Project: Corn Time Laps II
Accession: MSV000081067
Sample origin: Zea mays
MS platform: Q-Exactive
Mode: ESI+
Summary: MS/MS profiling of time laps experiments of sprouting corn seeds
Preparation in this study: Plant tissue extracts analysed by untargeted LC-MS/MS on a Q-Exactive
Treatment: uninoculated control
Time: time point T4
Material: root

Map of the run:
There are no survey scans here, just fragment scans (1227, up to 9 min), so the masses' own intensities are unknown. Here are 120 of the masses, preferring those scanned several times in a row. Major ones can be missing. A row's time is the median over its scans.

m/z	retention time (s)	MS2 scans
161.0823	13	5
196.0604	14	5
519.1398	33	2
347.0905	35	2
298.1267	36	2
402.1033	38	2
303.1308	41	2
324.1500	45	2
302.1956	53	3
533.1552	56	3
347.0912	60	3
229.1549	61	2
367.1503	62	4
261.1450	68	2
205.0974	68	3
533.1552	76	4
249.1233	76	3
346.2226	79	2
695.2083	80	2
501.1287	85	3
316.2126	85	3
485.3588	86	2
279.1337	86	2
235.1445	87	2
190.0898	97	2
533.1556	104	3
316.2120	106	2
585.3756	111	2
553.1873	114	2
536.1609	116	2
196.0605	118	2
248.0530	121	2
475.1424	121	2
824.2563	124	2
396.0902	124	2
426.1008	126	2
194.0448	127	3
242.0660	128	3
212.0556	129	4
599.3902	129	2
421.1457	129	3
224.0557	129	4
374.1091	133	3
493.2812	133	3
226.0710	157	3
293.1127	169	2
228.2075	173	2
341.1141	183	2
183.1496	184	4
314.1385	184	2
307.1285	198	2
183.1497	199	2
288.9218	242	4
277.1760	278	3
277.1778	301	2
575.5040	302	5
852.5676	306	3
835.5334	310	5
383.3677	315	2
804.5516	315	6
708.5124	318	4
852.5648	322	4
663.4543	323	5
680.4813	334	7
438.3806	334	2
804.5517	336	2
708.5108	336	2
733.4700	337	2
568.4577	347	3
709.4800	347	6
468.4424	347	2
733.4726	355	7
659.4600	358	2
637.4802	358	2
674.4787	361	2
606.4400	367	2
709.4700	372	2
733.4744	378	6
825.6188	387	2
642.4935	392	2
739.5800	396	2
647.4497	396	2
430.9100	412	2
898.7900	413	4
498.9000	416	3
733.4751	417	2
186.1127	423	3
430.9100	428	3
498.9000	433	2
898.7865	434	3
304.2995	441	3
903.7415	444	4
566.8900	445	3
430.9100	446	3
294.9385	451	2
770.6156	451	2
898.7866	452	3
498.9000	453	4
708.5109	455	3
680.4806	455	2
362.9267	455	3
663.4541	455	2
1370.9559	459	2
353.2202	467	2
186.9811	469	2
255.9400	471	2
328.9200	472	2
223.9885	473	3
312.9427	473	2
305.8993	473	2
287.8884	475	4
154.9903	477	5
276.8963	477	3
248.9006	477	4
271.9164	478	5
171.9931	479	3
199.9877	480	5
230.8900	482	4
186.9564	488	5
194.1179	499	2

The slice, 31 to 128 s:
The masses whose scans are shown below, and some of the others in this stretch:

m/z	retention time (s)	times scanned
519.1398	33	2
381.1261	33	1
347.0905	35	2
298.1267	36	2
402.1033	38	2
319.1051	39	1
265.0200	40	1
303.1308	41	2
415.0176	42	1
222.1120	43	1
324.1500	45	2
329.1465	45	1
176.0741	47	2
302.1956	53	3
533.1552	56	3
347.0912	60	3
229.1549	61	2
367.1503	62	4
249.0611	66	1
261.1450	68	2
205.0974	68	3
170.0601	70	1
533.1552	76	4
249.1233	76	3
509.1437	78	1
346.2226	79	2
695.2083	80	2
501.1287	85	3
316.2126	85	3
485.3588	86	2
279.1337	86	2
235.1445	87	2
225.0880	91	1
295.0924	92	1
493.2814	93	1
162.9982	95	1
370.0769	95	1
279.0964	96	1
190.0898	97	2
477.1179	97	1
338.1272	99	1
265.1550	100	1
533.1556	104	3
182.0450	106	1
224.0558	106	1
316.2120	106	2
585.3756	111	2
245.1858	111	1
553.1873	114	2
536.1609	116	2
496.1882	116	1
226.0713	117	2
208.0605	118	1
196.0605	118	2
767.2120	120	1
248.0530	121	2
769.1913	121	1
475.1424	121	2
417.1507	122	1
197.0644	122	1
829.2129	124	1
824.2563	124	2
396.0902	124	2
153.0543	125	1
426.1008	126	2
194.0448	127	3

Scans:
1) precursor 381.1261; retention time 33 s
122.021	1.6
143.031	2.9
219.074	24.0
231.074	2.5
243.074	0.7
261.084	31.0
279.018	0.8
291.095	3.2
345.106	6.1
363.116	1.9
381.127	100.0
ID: C15H22N2NaO8+; most likely C15H22N2O8 as [M+Na]+. No structure assigned. This ion alone may not settle the call.
Peak assignments:
- 381.127: C15H22N2NaO8+ precursor
- 363.116: C15H20N2NaO7+
- 291.095: C12H16N2NaO5+
- 261.084: C11H14N2NaO4+
- 231.074: C10H12N2NaO3+
- 219.074: C9H12N2NaO3+
- 143.031: C4H8NaO4+
- 122.021: C4H5NNaO2+

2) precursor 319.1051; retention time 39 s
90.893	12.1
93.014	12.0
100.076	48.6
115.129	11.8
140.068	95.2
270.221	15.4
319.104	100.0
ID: Tentative formulas, best first: C17H14F3N2O+, score 0.10. Low-mass fragments fit 100.076 C5H10NO+.

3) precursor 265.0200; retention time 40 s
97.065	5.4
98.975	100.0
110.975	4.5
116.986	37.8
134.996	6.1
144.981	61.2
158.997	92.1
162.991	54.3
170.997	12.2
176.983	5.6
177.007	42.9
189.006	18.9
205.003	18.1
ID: Likely calcium adduct ion: CaC5H14O8Na+.

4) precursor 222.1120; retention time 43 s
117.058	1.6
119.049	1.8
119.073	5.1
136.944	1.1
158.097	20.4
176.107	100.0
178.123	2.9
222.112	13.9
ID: Tentatively 2-(2-oxopropylamino)-3-phenylpropanoic acid, CC(=O)CNC(Cc1ccccc1)C(=O)O (C12H15NO3, [M+H]+).
Chance of each structure for C12H15NO3 [M+H]+:
- 2-(2-oxopropylamino)-3-phenylpropanoic acid, CC(=O)CNC(Cc1ccccc1)C(=O)O, p=55%
- not listed, p=45%
Peak assignments:
- 222.112: C12H16NO3+ precursor
- 176.107: C11H14NO+
- 158.097: C11H12N+

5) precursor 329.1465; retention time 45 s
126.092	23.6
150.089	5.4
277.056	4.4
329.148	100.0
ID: Tentative composition C16H22N2NaO4+. This scan alone may not settle the call.
Peak assignments:
- 329.148: C16H22N2NaO4+ precursor
- 150.089: C7H13NNaO+
- 126.092: C7H12NO+

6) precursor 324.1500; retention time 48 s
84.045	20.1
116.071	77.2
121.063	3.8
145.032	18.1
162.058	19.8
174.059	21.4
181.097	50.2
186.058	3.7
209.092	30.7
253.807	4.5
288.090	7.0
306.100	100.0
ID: Low-mass fragments fit 116.071 C5H10NO2+, 84.045 C4H6NO+. Possible markers: 84.045 (glutamate or glutamine fragment).

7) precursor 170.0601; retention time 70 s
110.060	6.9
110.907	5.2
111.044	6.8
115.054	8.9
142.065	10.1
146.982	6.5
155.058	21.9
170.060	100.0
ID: Ion formula C11H8NO+; adduct and structure open. May be an in-source fragment.

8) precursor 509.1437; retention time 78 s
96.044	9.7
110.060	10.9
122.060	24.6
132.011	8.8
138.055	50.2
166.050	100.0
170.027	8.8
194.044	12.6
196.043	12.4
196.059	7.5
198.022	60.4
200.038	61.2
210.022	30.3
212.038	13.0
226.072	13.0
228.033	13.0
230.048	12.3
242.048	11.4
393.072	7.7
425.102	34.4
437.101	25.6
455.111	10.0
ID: Tentative formulas, best first: C19H29N2O12S+, score 0.14. Neutral losses: 3 H2O to 455.111. Low-mass fragments fit 138.055 C7H8NO2+, 122.060 C7H8NO+, 110.060 C6H8NO+, 96.044 C5H6NO+.

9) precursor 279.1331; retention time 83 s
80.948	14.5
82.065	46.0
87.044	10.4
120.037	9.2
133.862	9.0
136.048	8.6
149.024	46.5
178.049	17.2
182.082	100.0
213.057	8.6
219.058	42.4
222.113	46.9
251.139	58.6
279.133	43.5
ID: Tentative formulas, best first: C14H19N2O4+, score 0.45. Neutral losses: CO to 251.139. Low-mass fragments fit 87.044 C4H7O2+, 82.065 C5H8N+.

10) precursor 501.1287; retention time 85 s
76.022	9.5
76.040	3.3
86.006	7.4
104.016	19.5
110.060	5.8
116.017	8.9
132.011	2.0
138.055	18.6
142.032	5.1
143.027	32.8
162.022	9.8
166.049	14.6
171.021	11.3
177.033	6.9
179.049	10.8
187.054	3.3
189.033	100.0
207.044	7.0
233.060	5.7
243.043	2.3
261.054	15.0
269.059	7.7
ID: Tentative composition C19H25N4O10S+.
Peak assignments:
- 171.021: C6H7N2O2S+
- 166.049: C8H8NO3+
- 162.022: C5H8NO3S+
- 143.027: C5H7N2OS+
- 142.032: C6H8NOS+
- 138.055: C7H8NO2+
- 116.017: C4H6NOS+
- 110.060: C6H8NO+
- 104.016: C3H6NOS+
- 86.006: C3H4NS+
- 76.022: C2H6NS+

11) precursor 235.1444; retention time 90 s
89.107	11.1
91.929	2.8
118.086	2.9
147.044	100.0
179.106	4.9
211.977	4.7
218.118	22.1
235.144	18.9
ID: Likely Coumaroyl putrescin, NCCCCNC(=O)C=Cc1ccc(O)cc1 (C13H18N2O2, [M+H]+).
Chance of each structure for C13H18N2O2 [M+H]+:
- Coumaroyl putrescin, NCCCCNC(=O)C=Cc1ccc(O)cc1, p=75%
- not listed, p=25%
Peak assignments:
- 235.144: C13H19N2O2+ precursor
- 218.118: C13H16NO2+
- 179.106: C11H15O2+
- 147.044: C9H7O2+ coumaroyl acylium
- 89.107: C4H13N2+ (piece *NCCCCN)

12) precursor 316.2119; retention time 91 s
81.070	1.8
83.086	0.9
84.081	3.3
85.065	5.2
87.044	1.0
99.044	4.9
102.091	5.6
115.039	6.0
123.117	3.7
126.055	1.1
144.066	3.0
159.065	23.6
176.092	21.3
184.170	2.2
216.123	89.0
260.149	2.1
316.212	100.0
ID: Tentatively COC(=O)CCC(=O)OCCN1C(C)(C)CC(O)CC1(C)C (C16H29NO5, [M+H]+).
Chance of each structure for C16H29NO5 [M+H]+:
- COC(=O)CCC(=O)OCCN1C(C)(C)CC(O)CC1(C)C, p=66%
- C=C(CC(=O)OC)OOCCN1C(C)(C)CC(O)CC1(C)C, p=6%
- COC(=O)CCC(=O)OCCN1C(C)(C)CCC(O)C1(C)C, p=3%
- not listed, p=25%
Peak assignments:
- 316.212: C16H30NO5+ precursor
- 216.123: C10H18NO4+
- 176.092: C7H14NO4+
- 159.065: C7H11O4+
- 123.117: C9H15+
- 115.039: C5H7O3+
- 102.091: C5H12NO+
- 99.044: C5H7O2+
- 85.065: C5H9O+

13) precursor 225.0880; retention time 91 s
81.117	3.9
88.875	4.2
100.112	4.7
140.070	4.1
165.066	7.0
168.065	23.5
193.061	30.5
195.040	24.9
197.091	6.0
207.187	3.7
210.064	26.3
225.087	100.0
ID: Likely calcium adduct ion: CaC4H17N4O4+.

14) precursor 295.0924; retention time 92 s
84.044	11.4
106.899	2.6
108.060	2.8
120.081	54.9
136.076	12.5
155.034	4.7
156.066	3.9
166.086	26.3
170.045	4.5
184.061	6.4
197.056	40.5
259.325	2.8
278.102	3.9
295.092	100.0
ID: C13H15N2O6+; most likely C13H14N2O6 as [M+H]+. No structure assigned. This scan alone may not settle the call.
Peak assignments:
- 295.092: C13H15N2O6+ precursor
- 197.056: C8H9N2O4+
- 184.061: C8H10NO4+
- 170.045: C7H8NO4+
- 166.086: C9H12NO2+
- 156.066: C7H10NO3+
- 155.034: C7H7O4+
- 136.076: C8H10NO+
- 120.081: C8H10N+
- 84.044: C4H6NO+

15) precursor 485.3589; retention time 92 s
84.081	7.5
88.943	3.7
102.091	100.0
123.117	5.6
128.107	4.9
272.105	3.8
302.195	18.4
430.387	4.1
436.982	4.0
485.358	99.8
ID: Likely CC1(C)CC(OC(=O)CCC(=O)OC2CC(C)(C)N(CCO)C(C)(C)C2)CC(C)(C)N1CCO (C26H48N2O6, [M+H]+).
Chance of each structure for C26H48N2O6 [M+H]+:
- CC1(C)CC(OC(=O)CCC(=O)OC2CC(C)(C)N(CCO)C(C)(C)C2)CC(C)(C)N1CCO, p=71%
- CCON1C(C)(C)CC(OC(=O)CCC(=O)OC2CC(C)(C)N(OCC)C(C)(C)C2)CC1(C)C, p=4%
- not listed, p=25%
Peak assignments:
- 485.358: C26H49N2O6+ precursor
- 128.107: C7H14NO+
- 123.117: C9H15+
- 102.091: C5H12NO+
- 84.081: C5H10N+ tetrahydropyridinium (piperidine type)

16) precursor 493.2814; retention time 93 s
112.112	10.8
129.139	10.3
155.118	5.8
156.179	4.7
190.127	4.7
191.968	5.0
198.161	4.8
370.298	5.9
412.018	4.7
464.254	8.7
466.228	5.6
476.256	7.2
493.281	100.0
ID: Tentative composition C28H37N4O4+.
Chance of each structure for C28H36N4O4 [M+H]+:
- O=C1C2c3cc(ccc3OC2c2ccc(O)cc2)C2CC(O)=NCCCN1CCCCNCCCN2, p=10%
- not listed, p=90%
Peak assignments:
- 493.281: C28H37N4O4+ precursor
- 476.256: C28H34N3O4+
- 464.254: C27H34N3O4+
- 198.161: C10H20N3O+
- 155.118: C8H15N2O+
- 129.139: C7H17N2+
- 112.112: C7H14N+

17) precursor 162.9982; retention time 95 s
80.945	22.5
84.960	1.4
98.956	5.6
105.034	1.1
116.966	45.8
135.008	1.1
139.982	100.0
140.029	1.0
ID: Likely inorganic or metal-containing ion.

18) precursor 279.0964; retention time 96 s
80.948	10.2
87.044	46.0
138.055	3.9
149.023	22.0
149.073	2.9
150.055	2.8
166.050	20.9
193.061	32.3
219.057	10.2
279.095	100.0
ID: Tentative formulas, best first: C13H15N2O5+, score 0.31. Low-mass fragments fit 87.044 C4H7O2+.

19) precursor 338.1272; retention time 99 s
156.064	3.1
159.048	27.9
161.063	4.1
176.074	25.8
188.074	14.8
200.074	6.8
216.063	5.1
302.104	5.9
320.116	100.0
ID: Tentative formulas, best first: C13H24NO7S+, score 0.60. If right, neutral C13H23NO7S, [M+H]+. Under C13H24NO7S+: assigned ions: 320.116 C13H22NO6S+, 200.074 C9H14NO2S+, 188.074 C8H14NO2S+, 176.074 C7H14NO2S+, 161.063 C7H13O2S+, 159.048 C7H11O2S+. Neutral losses: H2O to 320.116, C6H10O5 to 176.074.

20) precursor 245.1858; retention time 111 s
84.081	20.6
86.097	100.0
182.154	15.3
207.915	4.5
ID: C12H25N2O3+; most likely C12H24N2O3 as [M+H]+. No structure assigned. Likely class: Carboxylic acids and derivatives.
Chance of each structure for C12H24N2O3 [M+H]+:
- H-Leu-Ile-OH, CCC(C)C(NC(=O)C(N)CC(C)C)C(=O)O, p=7%
- Leucylleucine, CC(C)CC(N)C(=O)NC(CC(C)C)C(=O)O, p=4%
- not listed, p=89%
Peak assignments:
- 182.154: C11H20NO+
- 86.097: C5H12N+
- 84.081: C5H10N+

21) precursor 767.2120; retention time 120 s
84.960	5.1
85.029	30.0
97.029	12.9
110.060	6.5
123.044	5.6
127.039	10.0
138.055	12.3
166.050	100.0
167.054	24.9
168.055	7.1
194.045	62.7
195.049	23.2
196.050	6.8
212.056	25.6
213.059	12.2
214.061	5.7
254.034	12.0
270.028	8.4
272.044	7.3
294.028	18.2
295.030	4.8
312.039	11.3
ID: Low-mass fragments fit 138.055 C7H8NO2+, 127.039 C6H7O3+, 123.044 C7H7O2+, 110.060 C6H8NO+, 97.029 C5H5O2+, 85.029 C4H5O2+.

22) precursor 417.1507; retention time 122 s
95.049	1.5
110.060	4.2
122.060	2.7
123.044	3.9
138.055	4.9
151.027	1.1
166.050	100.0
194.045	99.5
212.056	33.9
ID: Tentative formulas, best first: C17H25N2O10+, score 0.87. If right, neutral C17H24N2O10, [M+H]+. Under C17H25N2O10+: assigned product ions: 212.056 C9H10NO5+, 194.045 C9H8NO4+, 166.050 C8H8NO3+, 138.055 C7H8NO2+, 110.060 C6H8NO+.

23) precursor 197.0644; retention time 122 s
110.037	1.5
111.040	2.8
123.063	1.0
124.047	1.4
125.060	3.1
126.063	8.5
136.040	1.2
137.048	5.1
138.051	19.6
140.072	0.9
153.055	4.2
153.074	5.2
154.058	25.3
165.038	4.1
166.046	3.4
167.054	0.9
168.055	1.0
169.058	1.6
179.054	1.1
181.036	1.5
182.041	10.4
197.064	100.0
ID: Ion formula C9H10NO4+; adduct and structure open. The selected precursor is its M+1 isotope peak.

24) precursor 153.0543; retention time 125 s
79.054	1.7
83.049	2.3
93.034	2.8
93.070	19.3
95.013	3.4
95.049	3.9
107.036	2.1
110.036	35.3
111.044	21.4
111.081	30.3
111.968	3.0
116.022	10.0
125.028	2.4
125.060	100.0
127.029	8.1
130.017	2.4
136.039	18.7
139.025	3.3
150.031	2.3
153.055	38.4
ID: C8H9O3+; most likely C8H8O3 as [M+H]+. No structure assigned.
Chance of each structure for C8H8O3 [M+H]+:
- Vanillin, COc1cc(C=O)ccc1O, p=9%
- 2-Hydroxy-5-methoxybenzaldehyde, COc1ccc(O)c(C=O)c1, p=8%
- Ortho-Vanillin, COc1cccc(C=O)c1O, p=5%
- 2-hydroxy-4-methoxybenzaldehyde, COc1ccc(C=O)c(O)c1, p=4%
- not listed, p=74%
Peak assignments:
- 153.055: C8H9O3+ precursor
- 125.060: C7H9O2+
- 111.044: C6H7O2+
- 110.036: C6H6O2+•

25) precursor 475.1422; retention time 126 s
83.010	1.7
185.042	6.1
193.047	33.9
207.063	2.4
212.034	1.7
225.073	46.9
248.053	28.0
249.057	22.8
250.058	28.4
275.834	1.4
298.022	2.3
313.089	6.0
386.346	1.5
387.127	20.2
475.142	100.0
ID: C18H28NaO13+; most likely C18H28O13 as [M+Na]+. No structure assigned. This scan alone may not settle the call.
Peak assignments:
- 475.142: C18H28NaO13+ precursor
- 387.127: C15H24NaO10+
- 313.089: C12H18NaO8+
- 248.053: C9H12O8+•
- 225.073: C9H14NaO5+
- 207.063: C9H12NaO4+
- 193.047: C8H10NaO4+
- 185.042: C6H10NaO5+

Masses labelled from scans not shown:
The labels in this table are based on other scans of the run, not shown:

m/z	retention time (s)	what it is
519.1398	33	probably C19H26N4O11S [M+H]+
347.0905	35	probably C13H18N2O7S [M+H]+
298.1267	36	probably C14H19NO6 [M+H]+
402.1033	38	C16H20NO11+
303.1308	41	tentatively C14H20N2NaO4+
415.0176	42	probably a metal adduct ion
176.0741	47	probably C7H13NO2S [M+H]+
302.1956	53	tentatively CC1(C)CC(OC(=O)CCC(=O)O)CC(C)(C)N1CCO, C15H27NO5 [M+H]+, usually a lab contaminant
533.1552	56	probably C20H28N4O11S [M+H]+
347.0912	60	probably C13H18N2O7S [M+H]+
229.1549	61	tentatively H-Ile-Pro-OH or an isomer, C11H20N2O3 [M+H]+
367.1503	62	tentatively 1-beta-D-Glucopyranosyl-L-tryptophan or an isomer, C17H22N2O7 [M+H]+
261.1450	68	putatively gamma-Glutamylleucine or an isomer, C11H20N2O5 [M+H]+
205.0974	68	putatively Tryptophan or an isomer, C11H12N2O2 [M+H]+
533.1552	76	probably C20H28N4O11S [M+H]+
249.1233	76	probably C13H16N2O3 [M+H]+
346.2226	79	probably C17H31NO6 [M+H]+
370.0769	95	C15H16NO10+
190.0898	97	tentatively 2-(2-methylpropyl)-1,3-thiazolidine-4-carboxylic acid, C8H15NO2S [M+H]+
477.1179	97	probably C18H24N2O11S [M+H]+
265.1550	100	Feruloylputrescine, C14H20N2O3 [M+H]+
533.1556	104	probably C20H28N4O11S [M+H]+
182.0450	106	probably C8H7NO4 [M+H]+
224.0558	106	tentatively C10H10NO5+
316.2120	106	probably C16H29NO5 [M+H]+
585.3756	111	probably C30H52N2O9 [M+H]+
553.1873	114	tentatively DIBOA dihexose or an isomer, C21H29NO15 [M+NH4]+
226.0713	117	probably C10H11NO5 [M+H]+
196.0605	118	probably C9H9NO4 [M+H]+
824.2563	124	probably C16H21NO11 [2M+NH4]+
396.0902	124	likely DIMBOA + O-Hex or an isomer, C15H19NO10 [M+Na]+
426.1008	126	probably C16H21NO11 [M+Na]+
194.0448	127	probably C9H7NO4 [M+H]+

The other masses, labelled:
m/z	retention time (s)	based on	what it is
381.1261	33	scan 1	probably C15H22N2O8 [M+Na]+
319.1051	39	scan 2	unknown
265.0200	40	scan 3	probably a calcium adduct ion
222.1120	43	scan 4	tentatively 2-(2-oxopropylamino)-3-phenylpropanoic acid, C12H15NO3 [M+H]+
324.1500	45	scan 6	unknown
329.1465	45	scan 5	tentatively C16H22N2NaO4+
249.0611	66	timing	probably [M+2Na-H]+ of the molecule that gives 205.0974 (putatively Tryptophan or an isomer)
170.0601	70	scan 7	probably C11H8NO+
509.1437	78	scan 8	unknown
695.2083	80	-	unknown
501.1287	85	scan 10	tentatively C19H25N4O10S+
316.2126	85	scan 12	tentatively COC(=O)CCC(=O)OCCN1C(C)(C)CC(O)CC1(C)C, C16H29NO5 [M+H]+, usually a lab contaminant
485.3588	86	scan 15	likely CC1(C)CC(OC(=O)CCC(=O)OC2CC(C)(C)N(CCO)C(C)(C)C2)CC(C)(C)N1CCO, C26H48N2O6 [M+H]+, usually a lab contaminant
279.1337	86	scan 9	unknown
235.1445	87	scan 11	likely Coumaroyl putrescin, C13H18N2O2 [M+H]+
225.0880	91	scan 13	probably a calcium adduct ion
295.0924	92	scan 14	probably C13H14N2O6 [M+H]+
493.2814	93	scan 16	tentatively C28H37N4O4+
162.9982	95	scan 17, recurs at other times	probably an inorganic or metal-containing ion (perhaps background, or a peak's tail)
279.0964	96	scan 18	unknown
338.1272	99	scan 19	unknown
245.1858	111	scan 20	probably C12H24N2O3 [M+H]+
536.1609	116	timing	probably [M+H]+ of the molecule that gives 553.1873 (tentatively DIBOA dihexose or an isomer)
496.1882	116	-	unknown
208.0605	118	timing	probably [M+H-H2O]+ of the molecule that gives 226.0713 (C10H11NO5)
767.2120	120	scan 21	unknown
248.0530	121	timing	probably [M+Na]+ of the molecule that gives 226.0713 (C10H11NO5)
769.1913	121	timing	probably [2M+Na]+ of the molecule that gives 396.0902 (likely DIMBOA + O-Hex or an isomer)
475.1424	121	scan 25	probably C18H28O13 [M+Na]+
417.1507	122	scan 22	unknown
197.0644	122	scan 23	perhaps an isotope peak of C9H10NO4+
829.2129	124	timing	probably [2M+Na]+ of the molecule that gives 426.1008 (C16H21NO11)
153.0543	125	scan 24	probably C8H8O3 [M+H]+

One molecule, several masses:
- At 68 s, 2 masses probably come from one molecule, putatively Tryptophan or an isomer (C11H12N2O2): 205.0974 [M+H]+ and 249.0611 [M+2Na-H]+.
- At 114 s, 2 masses probably come from one molecule, tentatively DIBOA dihexose or an isomer (C21H29NO15): 553.1873 [M+NH4]+ and 536.1609 [M+H]+.
- At 117 s, 3 masses probably come from one molecule, C10H11NO5: 226.0713 [M+H]+, 248.0530 [M+Na]+ and 208.0605 [M+H-H2O]+.
- At 124 s, 2 masses probably come from one molecule, likely DIMBOA + O-Hex or an isomer (C15H19NO10): 396.0902 [M+Na]+ and 769.1913 [2M+Na]+.
- At 126 s, 2 masses probably come from one molecule, C16H21NO11: 426.1008 [M+Na]+ and 829.2129 [2M+Na]+.